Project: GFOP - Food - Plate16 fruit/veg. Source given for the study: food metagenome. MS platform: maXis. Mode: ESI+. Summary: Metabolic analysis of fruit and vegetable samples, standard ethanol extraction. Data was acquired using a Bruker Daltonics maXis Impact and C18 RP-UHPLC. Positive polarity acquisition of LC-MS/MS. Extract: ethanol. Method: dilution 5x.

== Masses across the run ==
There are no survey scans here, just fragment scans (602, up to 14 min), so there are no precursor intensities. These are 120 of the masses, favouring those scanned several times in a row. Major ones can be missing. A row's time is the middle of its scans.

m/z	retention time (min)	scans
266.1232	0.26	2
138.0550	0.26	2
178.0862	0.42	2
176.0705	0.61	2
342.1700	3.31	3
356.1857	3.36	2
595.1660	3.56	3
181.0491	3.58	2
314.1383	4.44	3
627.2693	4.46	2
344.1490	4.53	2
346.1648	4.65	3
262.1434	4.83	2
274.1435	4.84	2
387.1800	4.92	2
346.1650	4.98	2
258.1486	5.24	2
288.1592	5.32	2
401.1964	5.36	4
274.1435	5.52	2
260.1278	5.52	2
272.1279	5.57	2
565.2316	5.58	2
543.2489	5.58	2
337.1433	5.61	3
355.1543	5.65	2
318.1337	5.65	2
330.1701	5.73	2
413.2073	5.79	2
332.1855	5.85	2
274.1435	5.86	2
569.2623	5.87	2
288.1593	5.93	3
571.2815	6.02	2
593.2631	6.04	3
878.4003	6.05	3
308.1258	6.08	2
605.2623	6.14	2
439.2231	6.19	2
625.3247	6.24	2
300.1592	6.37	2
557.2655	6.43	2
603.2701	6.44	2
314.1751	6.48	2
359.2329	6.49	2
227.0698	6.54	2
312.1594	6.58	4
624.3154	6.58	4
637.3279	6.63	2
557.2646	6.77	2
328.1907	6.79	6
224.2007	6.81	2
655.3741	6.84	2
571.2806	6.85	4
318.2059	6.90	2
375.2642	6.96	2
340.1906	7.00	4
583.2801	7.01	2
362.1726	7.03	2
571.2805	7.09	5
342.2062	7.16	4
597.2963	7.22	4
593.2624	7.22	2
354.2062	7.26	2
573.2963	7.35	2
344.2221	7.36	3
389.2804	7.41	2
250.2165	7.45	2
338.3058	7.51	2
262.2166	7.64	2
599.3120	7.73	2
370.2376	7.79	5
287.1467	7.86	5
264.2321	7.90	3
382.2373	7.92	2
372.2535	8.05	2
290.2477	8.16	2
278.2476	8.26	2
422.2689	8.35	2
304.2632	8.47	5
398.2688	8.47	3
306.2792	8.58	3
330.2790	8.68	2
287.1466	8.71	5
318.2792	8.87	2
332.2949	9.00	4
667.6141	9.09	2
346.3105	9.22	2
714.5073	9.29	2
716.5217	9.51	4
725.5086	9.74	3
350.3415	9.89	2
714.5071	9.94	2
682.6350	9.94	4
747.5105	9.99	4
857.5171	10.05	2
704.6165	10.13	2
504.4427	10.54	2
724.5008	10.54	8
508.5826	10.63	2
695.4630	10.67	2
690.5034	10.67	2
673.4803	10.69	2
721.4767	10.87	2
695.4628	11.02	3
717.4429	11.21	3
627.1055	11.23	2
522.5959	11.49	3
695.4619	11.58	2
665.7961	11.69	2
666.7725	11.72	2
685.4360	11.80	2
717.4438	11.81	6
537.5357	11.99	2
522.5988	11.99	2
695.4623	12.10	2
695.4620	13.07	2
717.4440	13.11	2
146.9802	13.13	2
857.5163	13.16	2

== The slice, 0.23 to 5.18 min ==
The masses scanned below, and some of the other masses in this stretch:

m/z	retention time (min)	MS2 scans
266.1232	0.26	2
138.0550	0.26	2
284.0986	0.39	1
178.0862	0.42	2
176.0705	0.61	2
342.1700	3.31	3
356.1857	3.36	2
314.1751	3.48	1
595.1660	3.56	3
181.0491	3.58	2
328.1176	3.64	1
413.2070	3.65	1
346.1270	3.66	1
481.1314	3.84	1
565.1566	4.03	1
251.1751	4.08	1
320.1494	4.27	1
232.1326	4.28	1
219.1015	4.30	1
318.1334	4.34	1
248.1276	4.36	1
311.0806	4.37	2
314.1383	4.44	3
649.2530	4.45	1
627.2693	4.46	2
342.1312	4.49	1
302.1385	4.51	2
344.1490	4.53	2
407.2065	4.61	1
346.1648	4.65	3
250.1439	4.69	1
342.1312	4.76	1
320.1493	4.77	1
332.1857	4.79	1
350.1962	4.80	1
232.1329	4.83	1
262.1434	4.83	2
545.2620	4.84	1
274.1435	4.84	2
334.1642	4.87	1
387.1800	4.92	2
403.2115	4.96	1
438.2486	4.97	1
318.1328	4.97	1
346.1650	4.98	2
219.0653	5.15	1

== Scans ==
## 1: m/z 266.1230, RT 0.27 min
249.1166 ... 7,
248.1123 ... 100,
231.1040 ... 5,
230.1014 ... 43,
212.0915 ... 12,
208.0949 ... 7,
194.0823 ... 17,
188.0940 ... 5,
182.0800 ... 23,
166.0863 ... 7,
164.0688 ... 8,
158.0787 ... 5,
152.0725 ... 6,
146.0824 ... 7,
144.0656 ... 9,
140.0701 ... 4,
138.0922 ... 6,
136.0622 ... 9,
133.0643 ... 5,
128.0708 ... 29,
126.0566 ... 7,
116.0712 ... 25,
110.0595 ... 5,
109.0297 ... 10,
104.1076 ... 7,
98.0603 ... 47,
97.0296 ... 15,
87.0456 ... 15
Likely formula C10H19NO7 ([M+H]+, ion C10H20NO7+). Estimated probability 0.96. Likely class: Carboxylic acids and derivatives.
Candidates for C10H19NO7 [M+H]+, with the chance of each:
1-[(3-carboxypropyl)amino]-1-deoxy-fructofuranose, O=C(O)CCCNCC1(O)OC(CO)C(O)C1O (30%)
O=C(O)CCCNCC1(O)OCC(O)C(O)C1O (9%)
O=C(O)CCCNC1C(O)OC(CO)C(O)C1O (6%)
O=C(O)CCCNCC(=O)C(O)C(O)C(O)CO (4%)
O=C(O)CCCNCC1OC(O)(CO)C(O)C1O (3%)
other (48%)
Peaks:
98.0603 C5H8NO+
104.1076 C5H14NO+
110.0595 C6H8NO+
116.0712 C5H10NO2+
128.0708 C6H10NO2+
133.0643 C9H9O+
138.0922 C8H12NO+
140.0701 C7H10NO2+
144.0656 C6H10NO3+
166.0863 C9H12NO2+
212.0915 C10H14NO4+ loss of 3 H2O
230.1014 C10H16NO5+ loss of 2 H2O
248.1123 C10H18NO6+ loss of H2O

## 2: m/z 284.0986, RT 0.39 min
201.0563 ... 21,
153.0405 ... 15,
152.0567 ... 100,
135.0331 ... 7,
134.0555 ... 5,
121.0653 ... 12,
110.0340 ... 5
Tentatively Guanosine, Nc1nc2c(ncn2C2OC(CO)C(O)C2O)c(=O)[nH]1 or a related isomer (C10H13N5O5, [M+H]+). Estimated probability 0.53. Likely class: Purine nucleosides.
Candidates for C10H13N5O5 [M+H]+, with the chance of each:
Guanosine, Nc1nc2c(ncn2C2OC(CO)C(O)C2O)c(=O)[nH]1 (49%)
Crotonoside, Nc1nc(O)nc2c1ncn2C1OC(CO)C(O)C1O (7%)
other (44%)
Peaks:
110.0340 C4H4N3O+
134.0555 C3H8N3O3+
152.0567 C5H6N5O+
153.0405 C5H5N4O2+

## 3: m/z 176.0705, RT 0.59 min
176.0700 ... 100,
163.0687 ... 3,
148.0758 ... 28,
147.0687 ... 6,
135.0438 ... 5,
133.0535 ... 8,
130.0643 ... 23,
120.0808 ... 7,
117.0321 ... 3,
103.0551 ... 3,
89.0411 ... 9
Likely formula C10H9NO2 ([M+H]+, ion C10H10NO2+). Estimated probability 0.98.
Peaks:
103.0551 C8H7+ loss of C2H3NO2
120.0808 C8H10N+ loss of C2O2
130.0643 C9H8N+ loss of CH2O2
135.0438 C8H7O2+ loss of C2H3N
147.0687 C9H9NO+•
148.0758 C9H10NO+ loss of CO
176.0700 precursor

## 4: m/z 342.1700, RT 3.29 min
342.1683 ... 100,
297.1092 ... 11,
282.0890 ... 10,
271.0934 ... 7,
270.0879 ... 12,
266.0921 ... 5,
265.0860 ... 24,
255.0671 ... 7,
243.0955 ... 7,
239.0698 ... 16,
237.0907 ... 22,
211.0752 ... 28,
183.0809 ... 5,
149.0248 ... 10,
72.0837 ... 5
The ion is C20H24NO4+. Estimated probability 0.99.
Peaks:
183.0809 C13H11O+
211.0752 C14H11O2+
237.0907 C16H13O2+
239.0698 C15H11O3+
265.0860 C17H13O3+
270.0879 C16H14O4+•
282.0890 C17H14O4+•
342.1683 precursor

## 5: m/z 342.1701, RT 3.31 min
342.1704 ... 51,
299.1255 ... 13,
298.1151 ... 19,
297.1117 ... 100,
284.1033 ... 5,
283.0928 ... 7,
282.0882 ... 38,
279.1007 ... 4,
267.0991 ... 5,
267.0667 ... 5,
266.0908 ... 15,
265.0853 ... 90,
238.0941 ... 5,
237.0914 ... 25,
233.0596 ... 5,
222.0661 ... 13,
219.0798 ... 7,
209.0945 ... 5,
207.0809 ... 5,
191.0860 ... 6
The ion is C20H24NO4+. Estimated probability 1.00. Likely class: Aporphines.
Peaks:
191.0860 C15H11+
207.0809 C15H11O+
237.0914 C16H13O2+
265.0853 C17H13O3+
279.1007 C18H15O3+
282.0882 C17H14O4+•
297.1117 C18H17O4+ loss of C2H7N
342.1704 precursor

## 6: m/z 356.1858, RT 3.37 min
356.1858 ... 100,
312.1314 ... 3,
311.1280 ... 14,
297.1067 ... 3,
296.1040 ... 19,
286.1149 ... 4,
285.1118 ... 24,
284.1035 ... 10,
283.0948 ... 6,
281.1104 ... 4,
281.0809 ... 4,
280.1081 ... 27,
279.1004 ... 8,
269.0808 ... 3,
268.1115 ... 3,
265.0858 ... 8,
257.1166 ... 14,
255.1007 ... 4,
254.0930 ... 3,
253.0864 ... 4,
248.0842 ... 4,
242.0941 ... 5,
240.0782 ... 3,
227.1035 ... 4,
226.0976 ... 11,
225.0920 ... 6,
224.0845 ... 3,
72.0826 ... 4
The ion is C21H26NO4+. Estimated probability 1.00.
Peaks:
225.0920 C15H13O2+
240.0782 C15H12O3+•
242.0941 C15H14O3+•
253.0864 C16H13O3+
255.1007 C16H15O3+
257.1166 C16H17O3+ loss of C5H9NO
268.1115 C20H14N+
269.0808 C16H13O4+ loss of C5H13N
279.1004 C18H15O3+
280.1081 C18H16O3+•
284.1035 C17H16O4+•
285.1118 C17H17O4+ loss of C4H9N
296.1040 C18H16O4+•
311.1280 C19H19O4+ loss of C2H7N
356.1858 precursor

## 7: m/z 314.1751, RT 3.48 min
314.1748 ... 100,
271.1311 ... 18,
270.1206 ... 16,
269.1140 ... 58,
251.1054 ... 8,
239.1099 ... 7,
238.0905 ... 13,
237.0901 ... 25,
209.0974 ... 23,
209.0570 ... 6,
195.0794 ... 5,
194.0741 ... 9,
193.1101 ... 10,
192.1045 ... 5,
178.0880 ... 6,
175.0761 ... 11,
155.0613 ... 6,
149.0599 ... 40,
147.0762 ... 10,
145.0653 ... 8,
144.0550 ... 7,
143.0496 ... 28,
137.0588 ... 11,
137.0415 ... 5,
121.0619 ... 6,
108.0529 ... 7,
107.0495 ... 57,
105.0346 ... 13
Best ion formula, uncertain: C19H24NO3+. The call may need more than this one scan.

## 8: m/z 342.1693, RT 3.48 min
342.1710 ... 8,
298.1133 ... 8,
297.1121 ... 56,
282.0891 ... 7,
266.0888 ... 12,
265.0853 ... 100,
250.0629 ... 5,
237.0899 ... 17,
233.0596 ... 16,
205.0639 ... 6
Likely formula C20H24NO4 ([M]+, ion C20H24NO4+). Estimated probability 0.93. Likely class: Aporphines.
Candidates, with the chance of each:
Magnoflorine, COc1cc2c3c(c1[O-])-c1c(ccc(OC)c1O)CC3[N+](C)(C)CC2 as [M+H]+ (19%)
COc1cc2c(cc1O)CC1c3c(cc(O)c(OC)c3-2)CC[N+]1(C)C as [M]+ (4%)
CCN1CCc2cc(OC)c(O)c3c2C1Cc1cc(O)c(OC)cc1-3 as [M+H]+ (4%)
CCN1CCc2cc(O)c(OC)c3c2C1Cc1cc(O)c(OC)cc1-3 as [M+H]+ (3%)
COc1cc2c(cc1O)-c1c(O)c(OC)cc3c1C(C2)[N+](C)(C)CC3 as [M]+ (in silico) (3%)
other (67%)
Peaks:
237.0899 C16H13O2+
265.0853 C17H13O3+
297.1121 C18H17O4+ loss of C2H7N
342.1710 precursor

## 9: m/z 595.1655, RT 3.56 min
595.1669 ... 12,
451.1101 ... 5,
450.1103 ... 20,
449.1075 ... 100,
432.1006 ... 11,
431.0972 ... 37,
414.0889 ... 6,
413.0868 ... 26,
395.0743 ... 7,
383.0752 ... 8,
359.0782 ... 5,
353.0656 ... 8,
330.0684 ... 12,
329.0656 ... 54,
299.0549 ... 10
The ion is C27H31O15+. Estimated probability 1.00.
Peaks:
299.0549 C16H11O6+
329.0656 C17H13O7+
353.0656 C19H13O7+
383.0752 C20H15O8+
413.0868 C21H17O9+
431.0972 C21H19O10+
449.1075 C21H21O11+
595.1669 precursor

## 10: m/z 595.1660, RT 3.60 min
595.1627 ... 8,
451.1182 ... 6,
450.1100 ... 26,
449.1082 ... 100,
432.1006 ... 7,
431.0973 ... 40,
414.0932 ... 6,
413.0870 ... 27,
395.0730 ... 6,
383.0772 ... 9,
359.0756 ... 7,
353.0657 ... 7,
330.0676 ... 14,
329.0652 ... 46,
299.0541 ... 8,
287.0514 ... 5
The ion is C27H31O15+. Estimated probability 1.00. Likely class: Flavonoids.
Peaks:
299.0541 C16H11O6+
329.0652 C17H13O7+
353.0657 C19H13O7+
359.0756 C18H15O8+
383.0772 C20H15O8+
413.0870 C21H17O9+
431.0973 C21H19O10+
449.1082 C21H21O11+
595.1627 precursor

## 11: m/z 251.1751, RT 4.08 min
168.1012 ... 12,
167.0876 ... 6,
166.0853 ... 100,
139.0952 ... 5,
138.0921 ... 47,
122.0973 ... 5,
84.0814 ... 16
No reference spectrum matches. No formula scored well. Low-mass fragments fit 138.0921 C8H12NO+, 84.0814 C5H10N+.

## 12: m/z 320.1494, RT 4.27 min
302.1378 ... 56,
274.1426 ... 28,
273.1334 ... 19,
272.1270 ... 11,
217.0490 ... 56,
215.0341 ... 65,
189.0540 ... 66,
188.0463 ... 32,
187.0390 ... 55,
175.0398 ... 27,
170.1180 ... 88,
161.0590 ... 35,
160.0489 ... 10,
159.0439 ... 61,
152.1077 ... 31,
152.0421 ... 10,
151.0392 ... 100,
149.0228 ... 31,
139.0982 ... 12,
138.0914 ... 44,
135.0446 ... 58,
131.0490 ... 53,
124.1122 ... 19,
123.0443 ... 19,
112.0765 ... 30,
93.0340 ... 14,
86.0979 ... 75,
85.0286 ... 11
[M+H]+ of C17H21NO5; best candidate, uncertain: O=C(C=CC(O)C(O)c1ccc2c(c1)OCO2)N1CCCCC1. Estimated probability 0.56. Likely class: Benzodioxoles.
Candidates for C17H21NO5 [M+H]+, with the chance of each:
O=C(C=CC(O)C(O)c1ccc2c(c1)OCO2)N1CCCCC1 (56%)
O=C(C(O)C(O)C=Cc1ccc2c(c1)OCO2)N1CCCCC1 (8%)
other (36%)
Peaks:
85.0286 C4H5O2+
93.0340 C6H5O+
112.0765 C6H10NO+
123.0443 C7H7O2+
124.1122 C8H14N+
131.0490 C9H7O+
135.0446 C8H7O2+
138.0914 C8H12NO+
149.0228 C8H5O3+
151.0392 C8H7O3+
152.1077 C9H14NO+
159.0439 C10H7O2+
161.0590 C10H9O2+
170.1180 C9H16NO2+
175.0398 C10H7O3+
187.0390 C11H7O3+
188.0463 C11H8O3+•
189.0540 C11H9O3+
217.0490 C12H9O4+
272.1270 C16H18NO3+ loss of CH4O2
274.1426 C16H20NO3+ loss of CH2O2
302.1378 C17H20NO4+ loss of H2O

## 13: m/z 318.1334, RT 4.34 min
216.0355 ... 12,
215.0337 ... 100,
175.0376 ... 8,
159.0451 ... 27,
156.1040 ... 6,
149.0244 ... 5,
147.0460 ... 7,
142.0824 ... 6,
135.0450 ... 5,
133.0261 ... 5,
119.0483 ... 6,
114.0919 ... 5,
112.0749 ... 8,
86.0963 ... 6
Best ion formula, uncertain: C17H20NO5+. The call may need more than this one scan. Estimated probability 0.81.
Peaks:
86.0963 C5H12N+
112.0749 C6H10NO+
114.0919 C6H12NO+
119.0483 C8H7O+
215.0337 C12H7O4+

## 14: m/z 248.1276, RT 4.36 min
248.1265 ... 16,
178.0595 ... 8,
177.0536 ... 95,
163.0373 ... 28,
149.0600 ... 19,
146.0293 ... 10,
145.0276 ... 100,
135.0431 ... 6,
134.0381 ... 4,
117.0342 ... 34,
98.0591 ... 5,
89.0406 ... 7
Best ion formula, uncertain: C14H18NO3+. The call may need more than this one scan. Estimated probability 0.59.
Peaks:
98.0591 C5H8NO+
117.0342 C8H5O+
135.0431 C8H7O2+
145.0276 C9H5O2+
149.0600 C9H9O2+ loss of C5H9NO
177.0536 C10H9O3+ loss of C4H9N
248.1265 precursor

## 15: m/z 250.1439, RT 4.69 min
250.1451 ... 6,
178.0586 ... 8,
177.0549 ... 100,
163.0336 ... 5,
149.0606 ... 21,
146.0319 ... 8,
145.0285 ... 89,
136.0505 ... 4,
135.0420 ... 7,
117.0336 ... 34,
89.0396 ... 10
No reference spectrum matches. Candidate ion formulas, none certain: C14H20NO3+ 0.30.

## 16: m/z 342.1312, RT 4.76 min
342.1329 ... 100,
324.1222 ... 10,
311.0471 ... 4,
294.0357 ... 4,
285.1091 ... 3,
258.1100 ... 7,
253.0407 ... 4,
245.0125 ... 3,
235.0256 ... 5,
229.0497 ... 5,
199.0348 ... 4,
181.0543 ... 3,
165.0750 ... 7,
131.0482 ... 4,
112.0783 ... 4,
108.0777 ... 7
Best ion formula, uncertain: C17H21NNaO5+.

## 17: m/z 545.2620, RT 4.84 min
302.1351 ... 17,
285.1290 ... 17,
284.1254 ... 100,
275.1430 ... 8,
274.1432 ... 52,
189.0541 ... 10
[2M+Na]+ of C15H19NO3; best candidate, uncertain: COc1cc(C=CC(=O)N2CCCCC2)ccc1O. Estimated probability 0.65. Likely class: Cinnamic acids and derivatives. This ion alone may not settle the call.
Peaks:
189.0541 C11H9O3+
274.1432 C16H20NO3+
275.1430 C20H19O+
284.1254 C15H19NNaO3+
302.1351 C15H21NNaO4+

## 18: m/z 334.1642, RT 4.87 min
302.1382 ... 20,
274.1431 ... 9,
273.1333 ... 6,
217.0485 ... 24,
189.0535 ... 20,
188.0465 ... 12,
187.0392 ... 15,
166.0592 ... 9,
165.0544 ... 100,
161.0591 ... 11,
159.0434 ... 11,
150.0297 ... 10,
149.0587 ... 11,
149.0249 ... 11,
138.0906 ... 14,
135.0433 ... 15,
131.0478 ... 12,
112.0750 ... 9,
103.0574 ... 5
[M+H]+ of C18H23NO5; best candidate, uncertain: COC(c1ccc2c(c1)OCO2)C(O)C=CC(=O)N1CCCCC1. Estimated probability 0.56. Likely class: Benzodioxoles.
Candidates for C18H23NO5 [M+H]+, with the chance of each:
COC(c1ccc2c(c1)OCO2)C(O)C=CC(=O)N1CCCCC1 (56%)
other (44%)
Peaks:
112.0750 C6H10NO+
135.0433 C8H7O2+
138.0906 C8H12NO+
149.0587 C9H9O2+
159.0434 C10H7O2+
161.0591 C10H9O2+
165.0544 C9H9O3+
187.0392 C11H7O3+
188.0465 C11H8O3+•
217.0485 C12H9O4+
274.1431 C16H20NO3+ loss of C2H4O2
302.1382 C17H20NO4+ loss of CH4O

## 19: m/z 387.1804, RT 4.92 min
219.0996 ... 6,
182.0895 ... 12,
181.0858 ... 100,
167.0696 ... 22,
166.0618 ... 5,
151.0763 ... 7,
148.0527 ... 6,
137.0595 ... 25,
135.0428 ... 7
Likely formula C22H26O6 ([M+H]+, ion C22H27O6+). Estimated probability 0.78.
Peaks:
137.0595 C8H9O2+
151.0763 C9H11O2+
167.0696 C9H11O3+
181.0858 C10H13O3+

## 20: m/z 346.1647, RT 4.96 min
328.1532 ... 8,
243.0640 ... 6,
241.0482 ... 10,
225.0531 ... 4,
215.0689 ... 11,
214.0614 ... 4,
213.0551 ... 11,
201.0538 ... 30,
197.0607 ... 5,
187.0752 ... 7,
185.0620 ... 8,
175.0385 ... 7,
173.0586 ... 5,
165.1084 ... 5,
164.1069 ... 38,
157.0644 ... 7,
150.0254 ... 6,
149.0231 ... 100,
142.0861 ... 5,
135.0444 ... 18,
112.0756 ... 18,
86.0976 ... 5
Best ion formula, uncertain: C19H24NO5+. Estimated probability 0.76. Likely class: Benzodioxoles.
Candidates for C19H23NO5 [M+H]+, with the chance of each:
O=C(C=CC=CC(O)C(O)c1ccc2c(c1)OCO2)N1CCCCC1 (in silico) (12%)
O=C(C=CC(O)C(O)C=Cc1ccc2c(c1)OCO2)N1CCCCC1 (in silico) (6%)
other (82%)
Peaks:
112.0756 C6H10NO+
135.0444 C8H7O2+
142.0861 C7H12NO2+
149.0231 C8H5O3+
157.0644 C11H9O+
164.1069 C10H14NO+
175.0385 C10H7O3+
187.0752 C12H11O2+
201.0538 C12H9O3+
213.0551 C13H9O3+
243.0640 C14H11O4+
328.1532 C19H22NO4+ loss of H2O

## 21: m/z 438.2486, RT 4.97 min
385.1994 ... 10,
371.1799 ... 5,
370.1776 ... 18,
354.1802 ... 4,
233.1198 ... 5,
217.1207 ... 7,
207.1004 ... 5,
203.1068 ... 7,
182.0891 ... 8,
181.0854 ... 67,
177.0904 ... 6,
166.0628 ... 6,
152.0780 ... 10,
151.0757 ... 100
[M+NH4]+ of C23H32O7; best candidate, uncertain: COc1ccc(CC(CO)C(CO)Cc2cc(OC)c(OC)c(OC)c2)cc1OC. Estimated probability 0.67.
Candidates for C23H32O7 [M+NH4]+, with the chance of each:
COc1ccc(CC(CO)C(CO)Cc2cc(OC)c(OC)c(OC)c2)cc1OC (67%)
other (33%)
Peaks:
151.0757 C9H11O2+
177.0904 C11H13O2+
181.0854 C10H13O3+
203.1068 C13H15O2+
370.1776 C22H26O5+•
385.1994 C23H29O5+ loss of 2 H2O + NH3

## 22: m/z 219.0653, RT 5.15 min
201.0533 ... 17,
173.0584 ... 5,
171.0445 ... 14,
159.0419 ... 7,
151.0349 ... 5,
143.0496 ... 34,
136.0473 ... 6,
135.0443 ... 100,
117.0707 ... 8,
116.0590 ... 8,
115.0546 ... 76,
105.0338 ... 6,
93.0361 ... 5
[M+H]+ of C12H10O4; best candidate, uncertain: Piperic Acid, O=C(O)C=CC=Cc1ccc2c(c1)OCO2. Estimated probability 0.52. Likely class: Benzodioxoles.
Candidates for C12H10O4 [M+H]+, with the chance of each:
Piperic Acid, O=C(O)C=CC=Cc1ccc2c(c1)OCO2 (52%)
4-(1,3-benzodioxol-5-ylmethylidene)oxolan-2-one, O=C1CC(=Cc2ccc3c(c2)OCO3)CO1 (6%)
O=C(O)C=C1CCc2cc3c(cc21)OCO3 (6%)
other (36%)
Peaks:
105.0338 C7H5O+
115.0546 C9H7+
117.0707 C9H9+
135.0443 C8H7O2+ loss of C4H4O2
143.0496 C10H7O+ loss of C2H4O3
171.0445 C11H7O2+ loss of CH4O2

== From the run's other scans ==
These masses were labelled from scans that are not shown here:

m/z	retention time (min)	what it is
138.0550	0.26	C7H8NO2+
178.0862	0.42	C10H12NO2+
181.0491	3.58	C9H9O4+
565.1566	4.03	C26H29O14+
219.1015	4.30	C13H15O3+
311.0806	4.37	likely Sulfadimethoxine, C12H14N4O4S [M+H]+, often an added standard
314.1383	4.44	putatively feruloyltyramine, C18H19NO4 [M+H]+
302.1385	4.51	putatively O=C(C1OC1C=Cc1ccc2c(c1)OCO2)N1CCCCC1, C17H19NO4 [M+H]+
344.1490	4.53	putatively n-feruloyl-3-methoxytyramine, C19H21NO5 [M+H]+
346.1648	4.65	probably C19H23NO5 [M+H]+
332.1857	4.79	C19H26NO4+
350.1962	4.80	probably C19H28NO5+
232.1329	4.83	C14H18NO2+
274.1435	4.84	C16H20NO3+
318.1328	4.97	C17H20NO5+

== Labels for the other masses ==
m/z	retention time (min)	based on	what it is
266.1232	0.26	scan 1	probably C10H19NO7 [M+H]+
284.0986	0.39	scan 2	tentatively Guanosine or an isomer, C10H13N5O5 [M+H]+
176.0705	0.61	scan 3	probably C10H9NO2 [M+H]+
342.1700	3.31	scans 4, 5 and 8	probably C20H24NO4 [M]+
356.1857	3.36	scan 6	C21H26NO4+
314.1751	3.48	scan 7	tentatively C19H24NO3+
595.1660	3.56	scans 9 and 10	C27H31O15+
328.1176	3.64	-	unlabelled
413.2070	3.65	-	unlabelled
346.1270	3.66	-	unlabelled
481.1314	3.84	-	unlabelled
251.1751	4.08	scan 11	unlabelled
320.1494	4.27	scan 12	tentatively O=C(C=CC(O)C(O)c1ccc2c(c1)OCO2)N1CCCCC1, C17H21NO5 [M+H]+
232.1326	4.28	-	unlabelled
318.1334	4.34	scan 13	tentatively C17H20NO5+
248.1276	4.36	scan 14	tentatively C14H18NO3+
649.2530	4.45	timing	probably [2M+Na]+ of the molecule that gives 314.1383 (putatively feruloyltyramine)
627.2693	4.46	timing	probably [2M+H]+ of the molecule that gives 314.1383 (putatively feruloyltyramine)
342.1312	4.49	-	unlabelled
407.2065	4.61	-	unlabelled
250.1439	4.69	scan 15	unlabelled
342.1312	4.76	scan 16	tentatively C17H21NNaO5+
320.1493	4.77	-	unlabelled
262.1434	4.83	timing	probably [M+H]+ of the molecule that gives 545.2620 (tentatively COc1cc(C=CC(=O)N2CCCCC2)ccc1O)
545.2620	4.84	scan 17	tentatively COc1cc(C=CC(=O)N2CCCCC2)ccc1O, C15H19NO3 [2M+Na]+
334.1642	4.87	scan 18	tentatively COC(c1ccc2c(c1)OCO2)C(O)C=CC(=O)N1CCCCC1, C18H23NO5 [M+H]+
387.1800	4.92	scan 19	probably C22H26O6 [M+H]+
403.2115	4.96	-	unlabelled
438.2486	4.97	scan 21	tentatively COc1ccc(CC(CO)C(CO)Cc2cc(OC)c(OC)c(OC)c2)cc1OC, C23H32O7 [M+NH4]+
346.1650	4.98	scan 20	tentatively C19H24NO5+
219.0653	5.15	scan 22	tentatively Piperic Acid, C12H10O4 [M+H]+

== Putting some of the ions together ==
- At 4.44 min, 3 masses probably come from one molecule, putatively feruloyltyramine (C18H19NO4): 314.1383 [M+H]+, 627.2693 [2M+H]+ and 649.2530 [2M+Na]+.
- At 4.84 min, 2 masses probably come from one molecule, tentatively COc1cc(C=CC(=O)N2CCCCC2)ccc1O (C15H19NO3): 545.2620 [2M+Na]+ and 262.1434 [M+H]+.